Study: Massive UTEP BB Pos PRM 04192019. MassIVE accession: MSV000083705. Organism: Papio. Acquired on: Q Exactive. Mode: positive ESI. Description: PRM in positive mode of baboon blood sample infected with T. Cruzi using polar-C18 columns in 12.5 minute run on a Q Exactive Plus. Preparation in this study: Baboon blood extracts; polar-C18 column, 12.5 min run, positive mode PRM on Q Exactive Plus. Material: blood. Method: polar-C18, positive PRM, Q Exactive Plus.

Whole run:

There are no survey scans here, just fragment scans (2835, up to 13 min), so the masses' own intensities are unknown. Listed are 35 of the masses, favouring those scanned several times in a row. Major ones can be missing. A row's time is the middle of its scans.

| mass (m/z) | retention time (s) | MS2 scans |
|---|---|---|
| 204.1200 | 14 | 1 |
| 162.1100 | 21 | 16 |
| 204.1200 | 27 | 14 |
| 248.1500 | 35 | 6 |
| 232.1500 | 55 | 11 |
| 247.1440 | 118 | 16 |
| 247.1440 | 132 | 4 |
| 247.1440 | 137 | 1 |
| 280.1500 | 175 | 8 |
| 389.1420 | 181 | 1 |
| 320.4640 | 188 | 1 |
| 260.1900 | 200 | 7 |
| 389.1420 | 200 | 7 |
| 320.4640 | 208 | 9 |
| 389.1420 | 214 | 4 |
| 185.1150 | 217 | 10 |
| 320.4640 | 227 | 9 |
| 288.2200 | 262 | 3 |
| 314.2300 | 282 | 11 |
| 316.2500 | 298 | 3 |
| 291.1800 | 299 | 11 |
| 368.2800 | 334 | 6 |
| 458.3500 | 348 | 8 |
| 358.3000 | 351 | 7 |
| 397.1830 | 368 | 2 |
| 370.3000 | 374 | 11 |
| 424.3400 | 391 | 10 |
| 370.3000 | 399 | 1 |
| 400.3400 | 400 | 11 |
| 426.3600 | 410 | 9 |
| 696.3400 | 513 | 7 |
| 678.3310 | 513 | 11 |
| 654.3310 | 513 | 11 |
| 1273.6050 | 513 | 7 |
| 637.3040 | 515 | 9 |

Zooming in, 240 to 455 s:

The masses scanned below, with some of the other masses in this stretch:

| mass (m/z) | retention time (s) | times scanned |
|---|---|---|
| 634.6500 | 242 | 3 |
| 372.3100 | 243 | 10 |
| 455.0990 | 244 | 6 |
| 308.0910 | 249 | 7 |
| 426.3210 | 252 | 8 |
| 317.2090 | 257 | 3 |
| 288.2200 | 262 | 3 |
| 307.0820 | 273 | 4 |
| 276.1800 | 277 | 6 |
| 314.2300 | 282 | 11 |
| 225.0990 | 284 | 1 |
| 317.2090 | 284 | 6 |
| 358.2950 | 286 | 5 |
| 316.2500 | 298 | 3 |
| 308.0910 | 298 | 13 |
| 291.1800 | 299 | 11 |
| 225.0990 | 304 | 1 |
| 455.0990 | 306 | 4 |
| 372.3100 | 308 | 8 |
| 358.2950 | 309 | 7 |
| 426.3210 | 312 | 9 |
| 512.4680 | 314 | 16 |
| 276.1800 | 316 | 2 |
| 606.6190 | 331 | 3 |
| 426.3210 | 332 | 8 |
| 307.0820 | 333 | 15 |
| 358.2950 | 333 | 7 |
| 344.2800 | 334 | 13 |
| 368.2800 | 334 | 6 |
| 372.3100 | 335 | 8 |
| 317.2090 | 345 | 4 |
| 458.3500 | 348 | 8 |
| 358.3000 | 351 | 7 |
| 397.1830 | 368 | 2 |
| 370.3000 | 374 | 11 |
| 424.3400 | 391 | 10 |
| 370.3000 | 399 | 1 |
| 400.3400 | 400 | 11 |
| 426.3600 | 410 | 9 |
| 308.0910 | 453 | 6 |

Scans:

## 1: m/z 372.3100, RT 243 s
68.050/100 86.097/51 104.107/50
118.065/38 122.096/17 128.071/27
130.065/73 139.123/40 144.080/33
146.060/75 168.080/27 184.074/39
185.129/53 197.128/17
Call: Candidate ion formulas, none certain: C21H42NO4+, score 0.59. Small ions: 104.107 C5H14NO+, 86.097 C5H12N+, 68.050 C4H6N+. Possible markers: 104.107 (choline).

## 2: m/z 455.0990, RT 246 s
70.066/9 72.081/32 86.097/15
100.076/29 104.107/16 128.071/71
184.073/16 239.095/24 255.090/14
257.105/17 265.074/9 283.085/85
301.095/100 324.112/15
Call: Likely metal adduct ion.

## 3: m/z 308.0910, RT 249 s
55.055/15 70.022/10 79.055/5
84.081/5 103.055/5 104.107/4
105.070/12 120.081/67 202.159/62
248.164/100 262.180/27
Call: Small ions: 105.070 C8H9+, 103.055 C8H7+, 55.055 C4H7+.

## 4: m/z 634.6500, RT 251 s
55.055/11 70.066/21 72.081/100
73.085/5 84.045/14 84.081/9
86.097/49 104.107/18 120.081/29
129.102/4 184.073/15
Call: Candidate ion formulas, none certain: C42H84NO2+, score 0.67. Assuming C42H84NO2+: fragments: 120.081 C8H10N+, 104.107 C5H14NO+, 86.097 C5H12N+, 84.081 C5H10N+, 84.045 C4H6NO+, 72.081 C4H10N+, 70.066 C4H8N+, 55.055 C4H7+.

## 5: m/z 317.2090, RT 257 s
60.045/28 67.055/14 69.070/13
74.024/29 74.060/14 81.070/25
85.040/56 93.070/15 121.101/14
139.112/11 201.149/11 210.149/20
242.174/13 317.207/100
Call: Small ions: 121.101 C9H13+, 93.070 C7H9+, 85.040 C3H5N2O+, 81.070 C6H9+, 74.060 C3H8NO+, 74.024 C2H4NO2+, 69.070 C5H9+, 67.055 C5H7+, 60.045 C2H6NO+.

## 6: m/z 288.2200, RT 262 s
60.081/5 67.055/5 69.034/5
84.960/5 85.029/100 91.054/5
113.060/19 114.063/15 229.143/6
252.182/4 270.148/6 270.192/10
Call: Ion formula probably C15H30NO4+.
Peaks: 60.081: C3H10N+; 67.055: C5H7+; 69.034: C4H5O+; 85.029: C4H5O2+; 91.054: C7H7+; 113.060: C6H9O2+; 229.143: C12H21O4+ (loss of C3H9N)

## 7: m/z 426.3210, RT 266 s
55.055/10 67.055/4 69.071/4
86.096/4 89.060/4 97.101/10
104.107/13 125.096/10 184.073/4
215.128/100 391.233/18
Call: Candidate ion formulas, none certain: C24H44NO5+, score 0.61. Assuming C24H44NO5+: peaks explained: 215.128 C11H19O4+, 125.096 C8H13O+, 97.101 C7H13+, 69.071 C5H9+, 67.055 C5H7+, 55.055 C4H7+.

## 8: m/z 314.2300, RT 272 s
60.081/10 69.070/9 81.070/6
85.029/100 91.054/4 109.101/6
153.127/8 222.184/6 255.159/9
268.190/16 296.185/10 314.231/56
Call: Ion formula probably C17H32NO4+.
Peaks: 60.081: C3H10N+; 69.070: C5H9+; 81.070: C6H9+; 85.029: C4H5O2+; 91.054: C7H7+; 109.101: C8H13+; 153.127: C10H17O+; 222.184: C14H24NO+ (loss of C3H8O3); 255.159: C14H23O4+ (loss of C3H9N); 268.190: C15H26NO3+ (loss of C2H6O); 314.231: precursor

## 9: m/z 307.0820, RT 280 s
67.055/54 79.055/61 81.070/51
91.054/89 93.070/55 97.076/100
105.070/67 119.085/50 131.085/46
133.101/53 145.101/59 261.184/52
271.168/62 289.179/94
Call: Small ions: 105.070 C8H9+, 97.076 C5H9N2+, 93.070 C7H9+, 91.054 C7H7+, 81.070 C6H9+, 79.055 C6H7+, 67.055 C5H7+. Possible markers: 91.054 (benzyl or tropylium).

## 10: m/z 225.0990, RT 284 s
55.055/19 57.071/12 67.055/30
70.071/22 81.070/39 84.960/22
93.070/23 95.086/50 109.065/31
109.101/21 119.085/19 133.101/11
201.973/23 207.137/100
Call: Small ions: 109.101 C8H13+, 95.086 C7H11+, 93.070 C7H9+, 81.070 C6H9+, 67.055 C5H7+, 57.071 C4H9+, 55.055 C4H7+.

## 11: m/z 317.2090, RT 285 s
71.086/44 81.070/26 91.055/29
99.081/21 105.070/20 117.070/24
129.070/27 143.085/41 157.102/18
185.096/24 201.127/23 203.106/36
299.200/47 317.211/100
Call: The ion is C20H29O3+.
Peaks: 71.086: C5H11+; 81.070: C6H9+; 91.055: C7H7+; 99.081: C6H11O+; 105.070: C8H9+; 117.070: C9H9+; 129.070: C10H9+; 143.085: C11H11+; 157.102: C12H13+; 185.096: C13H13O+; 201.127: C14H17O+; 203.106: C13H15O2+; 299.200: C20H27O2+ (loss of H2O); 317.211: precursor

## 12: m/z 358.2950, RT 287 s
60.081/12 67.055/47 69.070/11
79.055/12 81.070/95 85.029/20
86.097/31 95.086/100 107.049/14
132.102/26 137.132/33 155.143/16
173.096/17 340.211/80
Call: The ion is C20H40NO4+. A better scan would help confirm this.
Peaks: 60.081: C3H10N+; 67.055: C5H7+; 69.070: C5H9+; 79.055: C6H7+; 81.070: C6H9+; 85.029: C4H5O2+; 86.097: C5H12N+; 95.086: C7H11+; 107.049: C7H7O+; 132.102: C6H14NO2+; 137.132: C10H17+; 155.143: C10H19O+; 173.096: C12H13O+

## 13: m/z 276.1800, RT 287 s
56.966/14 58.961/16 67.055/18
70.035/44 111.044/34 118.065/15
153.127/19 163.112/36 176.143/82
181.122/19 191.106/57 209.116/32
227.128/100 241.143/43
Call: Ion formula probably C13H26NO5+. A better scan would help confirm this.
Peaks: 67.055: C5H7+; 111.044: C6H7O2+; 118.065: C8H8N+; 153.127: C10H17O+; 163.112: C11H15O+; 176.143: C12H18N+; 181.122: C11H17O2+; 191.106: C12H15O2+; 209.116: C12H17O3+; 227.128: C12H19O4+; 241.143: C13H21O4+ (loss of H2O + NH3)

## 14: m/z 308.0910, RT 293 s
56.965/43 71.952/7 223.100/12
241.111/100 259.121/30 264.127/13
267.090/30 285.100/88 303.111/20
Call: Likely metal adduct ion.

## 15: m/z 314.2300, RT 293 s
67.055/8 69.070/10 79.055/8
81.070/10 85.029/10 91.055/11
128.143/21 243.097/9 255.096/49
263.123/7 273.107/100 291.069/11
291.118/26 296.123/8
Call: Ion formula probably C17H32NO4+. A better scan would help confirm this. Much of the strong signal is not assigned to this ion.

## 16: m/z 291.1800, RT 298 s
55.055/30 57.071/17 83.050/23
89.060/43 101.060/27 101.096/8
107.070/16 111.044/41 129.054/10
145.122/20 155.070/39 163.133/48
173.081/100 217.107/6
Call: Ion C14H27O6+, likely [M+H]+ of C14H26O6; structure open.
Peaks: 55.055: C4H7+; 57.071: C4H9+; 83.050: C5H7O+; 89.060: C4H9O2+; 101.060: C5H9O2+; 101.096: C6H13O+; 107.070: C4H11O3+; 111.044: C6H7O2+; 129.054: C6H9O3+; 145.122: C8H17O2+; 155.070: C8H11O3+; 163.133: C8H19O3+; 173.081: C8H13O4+; 217.107: C10H17O5+ (loss of C4H10O)
Ranked candidates for C14H26O6 [M+H]+: 6-[2-(2-butoxyethoxy)ethoxy]-6-oxohexanoic acid, CCCCOCCOCCOC(=O)CCCCC(=O)O (0.46); other (0.54)

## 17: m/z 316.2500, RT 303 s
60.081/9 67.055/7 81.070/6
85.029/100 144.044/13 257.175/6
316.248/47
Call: [M+H]+ of C17H33NO4. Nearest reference: CAR 10:0; the fit is partial. (acylcarnitine).
Peaks: 60.081: C3H10N+; 81.070: C6H9+; 85.029: C4H5O2+; 257.175: C14H25O4+ (loss of C3H9N); 316.248: precursor

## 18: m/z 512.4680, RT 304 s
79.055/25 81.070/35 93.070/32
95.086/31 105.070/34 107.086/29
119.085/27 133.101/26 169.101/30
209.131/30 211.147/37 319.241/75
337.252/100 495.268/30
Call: Small ions: 107.086 C8H11+, 95.086 C7H11+, 93.070 C7H9+, 81.070 C6H9+, 79.055 C6H7+.

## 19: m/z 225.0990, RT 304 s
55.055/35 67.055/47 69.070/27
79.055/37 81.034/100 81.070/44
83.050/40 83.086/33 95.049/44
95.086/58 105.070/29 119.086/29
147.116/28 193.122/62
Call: Small ions: 119.086 C9H11+, 105.070 C8H9+, 95.086 C7H11+, 83.086 C6H11+, 81.070 C6H9+, 79.055 C6H7+, 69.070 C5H9+, 67.055 C5H7+, 55.055 C4H7+.

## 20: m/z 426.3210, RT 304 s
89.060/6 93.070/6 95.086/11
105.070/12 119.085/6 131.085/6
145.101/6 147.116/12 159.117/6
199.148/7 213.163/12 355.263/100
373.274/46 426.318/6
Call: cholic acid, C24H40O5, [M+NH4]+, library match (level 2). SMILES CC(CCC(=O)O)C1CCC2C3C(O)CC4CC(O)CCC4(C)C3CC(O)C12C Regioisomers cannot be ruled out by MS2. Class: Lipids and lipid-like molecules > Steroids and steroid derivatives.
Peaks: 93.070: C7H9+; 95.086: C7H11+; 105.070: C8H9+; 119.085: C9H11+; 131.085: C10H11+; 145.101: C11H13+; 147.116: C11H15+; 159.117: C12H15+; 199.148: C15H19+; 213.163: C16H21+; 355.263: C24H35O2+; 373.274: C24H37O3+ (loss of 2 H2O + NH3); 426.318: precursor

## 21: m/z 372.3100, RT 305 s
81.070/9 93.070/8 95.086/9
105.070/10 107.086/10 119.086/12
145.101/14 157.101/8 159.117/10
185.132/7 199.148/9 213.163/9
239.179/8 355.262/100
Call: The ion is C21H42NO4+. A better scan would help confirm this. Much of the strong signal is not assigned to this ion.

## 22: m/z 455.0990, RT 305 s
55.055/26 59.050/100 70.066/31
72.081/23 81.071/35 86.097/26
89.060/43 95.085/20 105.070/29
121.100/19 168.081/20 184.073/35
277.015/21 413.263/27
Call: Small ions: 105.070 C8H9+, 89.060 C4H9O2+, 86.097 C5H12N+, 81.071 C6H9+, 72.081 C4H10N+, 70.066 C4H8N+, 59.050 C3H7O+, 55.055 C4H7+. Possible markers: 89.060 (polyethylene glycol unit), 70.066 (proline immonium).

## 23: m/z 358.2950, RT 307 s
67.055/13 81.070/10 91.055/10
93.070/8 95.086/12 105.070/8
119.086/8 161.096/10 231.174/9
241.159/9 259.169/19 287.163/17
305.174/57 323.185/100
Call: Ion formula probably C20H40NO4+. A better scan would help confirm this. Much of the strong signal is not assigned to this ion.

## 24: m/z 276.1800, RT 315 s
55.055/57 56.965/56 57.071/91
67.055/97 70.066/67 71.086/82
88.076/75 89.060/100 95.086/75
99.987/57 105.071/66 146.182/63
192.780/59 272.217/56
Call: Ion formula probably C13H26NO5+. A better scan would help confirm this.
Peaks: 55.055: C4H7+; 57.071: C4H9+; 67.055: C5H7+; 71.086: C5H11+; 89.060: C4H9O2+; 95.086: C7H11+; 105.071: C8H9+

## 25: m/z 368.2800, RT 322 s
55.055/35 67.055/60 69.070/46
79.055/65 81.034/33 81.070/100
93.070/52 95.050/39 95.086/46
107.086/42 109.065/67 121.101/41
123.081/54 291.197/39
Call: The ion is C21H38NO4+.
Peaks: 55.055: C4H7+; 67.055: C5H7+; 69.070: C5H9+; 79.055: C6H7+; 81.034: C5H5O+; 81.070: C6H9+; 93.070: C7H9+; 95.050: C6H7O+; 95.086: C7H11+; 107.086: C8H11+; 109.065: C7H9O+; 121.101: C9H13+; 123.081: C8H11O+; 291.197: C18H27O3+

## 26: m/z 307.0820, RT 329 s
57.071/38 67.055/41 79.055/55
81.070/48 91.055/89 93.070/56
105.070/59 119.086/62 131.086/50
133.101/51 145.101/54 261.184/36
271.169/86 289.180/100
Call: Ion formula probably C16H11N4O3+. The call may need more than this one scan.

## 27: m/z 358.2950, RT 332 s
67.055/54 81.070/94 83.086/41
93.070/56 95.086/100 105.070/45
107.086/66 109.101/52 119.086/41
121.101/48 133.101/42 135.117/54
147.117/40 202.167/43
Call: Ion formula probably C20H40NO4+. A better scan would help confirm this.
Peaks: 67.055: C5H7+; 81.070: C6H9+; 83.086: C6H11+; 93.070: C7H9+; 95.086: C7H11+; 105.070: C8H9+; 107.086: C8H11+; 109.101: C8H13+; 119.086: C9H11+; 121.101: C9H13+; 133.101: C10H13+; 135.117: C10H15+; 147.117: C11H15+

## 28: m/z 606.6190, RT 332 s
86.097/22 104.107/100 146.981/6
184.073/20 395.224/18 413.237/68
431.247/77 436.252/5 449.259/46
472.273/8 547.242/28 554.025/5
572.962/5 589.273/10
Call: Small ions: 104.107 C5H14NO+, 86.097 C5H12N+. Possible markers: 104.107 (choline).

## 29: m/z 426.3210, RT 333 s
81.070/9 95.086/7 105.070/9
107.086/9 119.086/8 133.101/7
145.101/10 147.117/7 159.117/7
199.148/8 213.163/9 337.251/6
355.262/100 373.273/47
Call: Neutral formula C24H40O5 ([M+NH4]+); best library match cholic acid, SMILES CC(CCC(=O)O)C1CCC2C3C(O)CC4CC(O)CCC4(C)C3CC(O)C12C. Stereochemistry is not determined. Compound class: Steroids and steroid derivatives.
Peaks: 81.070: C6H9+; 95.086: C7H11+; 105.070: C8H9+; 107.086: C8H11+; 119.086: C9H11+; 133.101: C10H13+; 145.101: C11H13+; 147.117: C11H15+; 159.117: C12H15+; 199.148: C15H19+; 213.163: C16H21+; 337.251: C24H33O+; 355.262: C24H35O2+; 373.273: C24H37O3+ (loss of 2 H2O + NH3)

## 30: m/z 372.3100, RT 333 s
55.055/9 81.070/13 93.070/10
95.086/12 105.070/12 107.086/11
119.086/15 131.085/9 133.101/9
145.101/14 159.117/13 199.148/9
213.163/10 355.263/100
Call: Ion formula probably C21H42NO4+. A better scan would help confirm this. Much of the strong signal is not assigned to this ion.

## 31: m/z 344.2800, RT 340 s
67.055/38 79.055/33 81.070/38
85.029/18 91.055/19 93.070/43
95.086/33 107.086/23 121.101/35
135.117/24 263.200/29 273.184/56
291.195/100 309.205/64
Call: The ion is C19H38NO4+. A better scan would help confirm this.
Peaks: 67.055: C5H7+; 79.055: C6H7+; 81.070: C6H9+; 85.029: C4H5O2+; 91.055: C7H7+; 93.070: C7H9+; 95.086: C7H11+; 107.086: C8H11+; 121.101: C9H13+; 135.117: C10H15+; 263.200: C17H27O2+

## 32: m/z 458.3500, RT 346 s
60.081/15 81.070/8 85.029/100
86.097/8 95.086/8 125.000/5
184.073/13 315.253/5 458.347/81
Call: CAR 18:1;O2, C25H47NO6, [M+H]+; acylcarnitine by its class-specific fragments.
Peaks: 60.081: C3H10N+; 81.070: C6H9+; 85.029: C4H5O2+; 86.097: C5H12N+; 95.086: C7H11+; 315.253: C18H35O4+; 458.347: precursor

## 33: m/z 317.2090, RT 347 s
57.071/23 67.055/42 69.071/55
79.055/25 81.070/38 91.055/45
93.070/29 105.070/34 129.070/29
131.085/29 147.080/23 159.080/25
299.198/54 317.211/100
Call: The ion is C20H29O3+.
Peaks: 57.071: C4H9+; 67.055: C5H7+; 69.071: C5H9+; 79.055: C6H7+; 81.070: C6H9+; 91.055: C7H7+; 93.070: C7H9+; 105.070: C8H9+; 129.070: C10H9+; 131.085: C10H11+; 147.080: C10H11O+; 159.080: C11H11O+; 317.211: precursor
Ranked candidates: 15-deoxy-PGJ2, CCCCCC=CC=C1C(=O)C=CC1CC=CCCCC(=O)O as [M+H]+ (0.15); delta-12-PGJ2 (LMFA03010020), CCCCCC(O)CC=C1C(=O)C=CC1CC=CCCCC(=O)O as [M+H-H2O]+ (0.09); other (0.76)

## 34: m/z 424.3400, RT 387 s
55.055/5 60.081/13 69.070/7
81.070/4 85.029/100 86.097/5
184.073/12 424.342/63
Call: The ion is C25H46NO4+. Likely class: Fatty Acyls.
Peaks: 55.055: C4H7+; 60.081: C3H10N+; 69.070: C5H9+; 81.070: C6H9+; 85.029: C4H5O2+; 86.097: C5H12N+; 424.342: precursor

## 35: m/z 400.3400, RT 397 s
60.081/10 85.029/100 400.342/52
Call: The ion is C23H46NO4+. Likely class: Fatty Acyls.
Peaks: 60.081: C3H10N+; 85.029: C4H5O2+; 400.342: precursor

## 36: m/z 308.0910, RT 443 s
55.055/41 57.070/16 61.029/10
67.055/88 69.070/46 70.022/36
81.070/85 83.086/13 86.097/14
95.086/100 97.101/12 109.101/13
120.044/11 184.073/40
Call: Formula only (level 4): ion C18H14NO4+; adduct uncertain.
Peaks: 55.055: C4H7+; 61.029: C2H5O2+; 67.055: C5H7+; 120.044: C7H6NO+

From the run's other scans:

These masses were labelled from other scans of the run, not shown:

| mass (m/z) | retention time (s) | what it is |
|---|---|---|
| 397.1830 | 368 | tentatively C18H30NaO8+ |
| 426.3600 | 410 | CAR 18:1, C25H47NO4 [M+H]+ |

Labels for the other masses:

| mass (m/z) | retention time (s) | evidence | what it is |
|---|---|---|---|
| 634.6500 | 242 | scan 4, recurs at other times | not assigned (perhaps background, or a peak's tail) |
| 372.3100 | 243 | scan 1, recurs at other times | not assigned (perhaps background, or a peak's tail) |
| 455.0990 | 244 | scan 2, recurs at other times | probably a metal adduct ion (perhaps background, or a peak's tail) |
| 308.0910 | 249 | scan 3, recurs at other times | not assigned (perhaps background, or a peak's tail) |
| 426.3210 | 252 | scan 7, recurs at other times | not assigned (perhaps background, or a peak's tail) |
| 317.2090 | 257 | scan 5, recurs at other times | not assigned (perhaps background, or a peak's tail) |
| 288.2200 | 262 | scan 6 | tentatively C15H30NO4+ |
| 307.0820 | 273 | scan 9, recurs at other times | not assigned (perhaps background, or a peak's tail) |
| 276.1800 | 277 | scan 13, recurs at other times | tentatively C13H26NO5+ (perhaps background, or a peak's tail) |
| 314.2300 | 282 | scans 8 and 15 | tentatively C17H32NO4+ |
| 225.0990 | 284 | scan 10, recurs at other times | not assigned (perhaps background, or a peak's tail) |
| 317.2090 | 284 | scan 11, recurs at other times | C20H29O3+ (perhaps background, or a peak's tail) |
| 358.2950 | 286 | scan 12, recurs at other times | probably C20H40NO4+ (perhaps background, or a peak's tail) |
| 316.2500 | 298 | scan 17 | tentatively CAR 10:0 or an isomer, C17H33NO4 [M+H]+ |
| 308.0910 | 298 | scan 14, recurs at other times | probably a metal adduct ion (perhaps background, or a peak's tail) |
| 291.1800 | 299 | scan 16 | probably C14H26O6 [M+H]+ |
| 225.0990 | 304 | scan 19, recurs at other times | not assigned (perhaps background, or a peak's tail) |
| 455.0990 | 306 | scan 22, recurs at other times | not assigned (perhaps background, or a peak's tail) |
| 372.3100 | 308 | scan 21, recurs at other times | probably C21H42NO4+ (the spectrum may be mixed) (perhaps background, or a peak's tail) |
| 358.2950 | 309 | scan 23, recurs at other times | tentatively C20H40NO4+ (the spectrum may be mixed) (perhaps background, or a peak's tail) |
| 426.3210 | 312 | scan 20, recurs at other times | putatively cholic acid, C24H40O5 [M+NH4]+ (perhaps background, or a peak's tail) |
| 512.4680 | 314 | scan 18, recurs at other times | not assigned (perhaps background, or a peak's tail) |
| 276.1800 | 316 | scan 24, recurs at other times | tentatively C13H26NO5+ (perhaps background, or a peak's tail) |
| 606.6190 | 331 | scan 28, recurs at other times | not assigned (perhaps background, or a peak's tail) |
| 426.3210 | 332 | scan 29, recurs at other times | putatively cholic acid, C24H40O5 [M+NH4]+ (perhaps background, or a peak's tail) |
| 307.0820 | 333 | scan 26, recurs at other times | tentatively C16H11N4O3+ (perhaps background, or a peak's tail) |
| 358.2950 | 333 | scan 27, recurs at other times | tentatively C20H40NO4+ (perhaps background, or a peak's tail) |
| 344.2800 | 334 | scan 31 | probably C19H38NO4+ |
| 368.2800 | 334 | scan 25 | C21H38NO4+ |
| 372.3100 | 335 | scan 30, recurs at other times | tentatively C21H42NO4+ (the spectrum may be mixed) (perhaps background, or a peak's tail) |
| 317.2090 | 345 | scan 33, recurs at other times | C20H29O3+ (perhaps background, or a peak's tail) |
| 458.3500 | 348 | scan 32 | CAR 18:1;O2, C25H47NO6 [M+H]+ |
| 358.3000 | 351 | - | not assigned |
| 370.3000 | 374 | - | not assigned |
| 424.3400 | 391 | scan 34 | C25H46NO4+ |
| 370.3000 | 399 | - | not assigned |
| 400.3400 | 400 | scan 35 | C23H46NO4+ |
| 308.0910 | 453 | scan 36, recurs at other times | C18H14NO4+ (perhaps background, or a peak's tail) |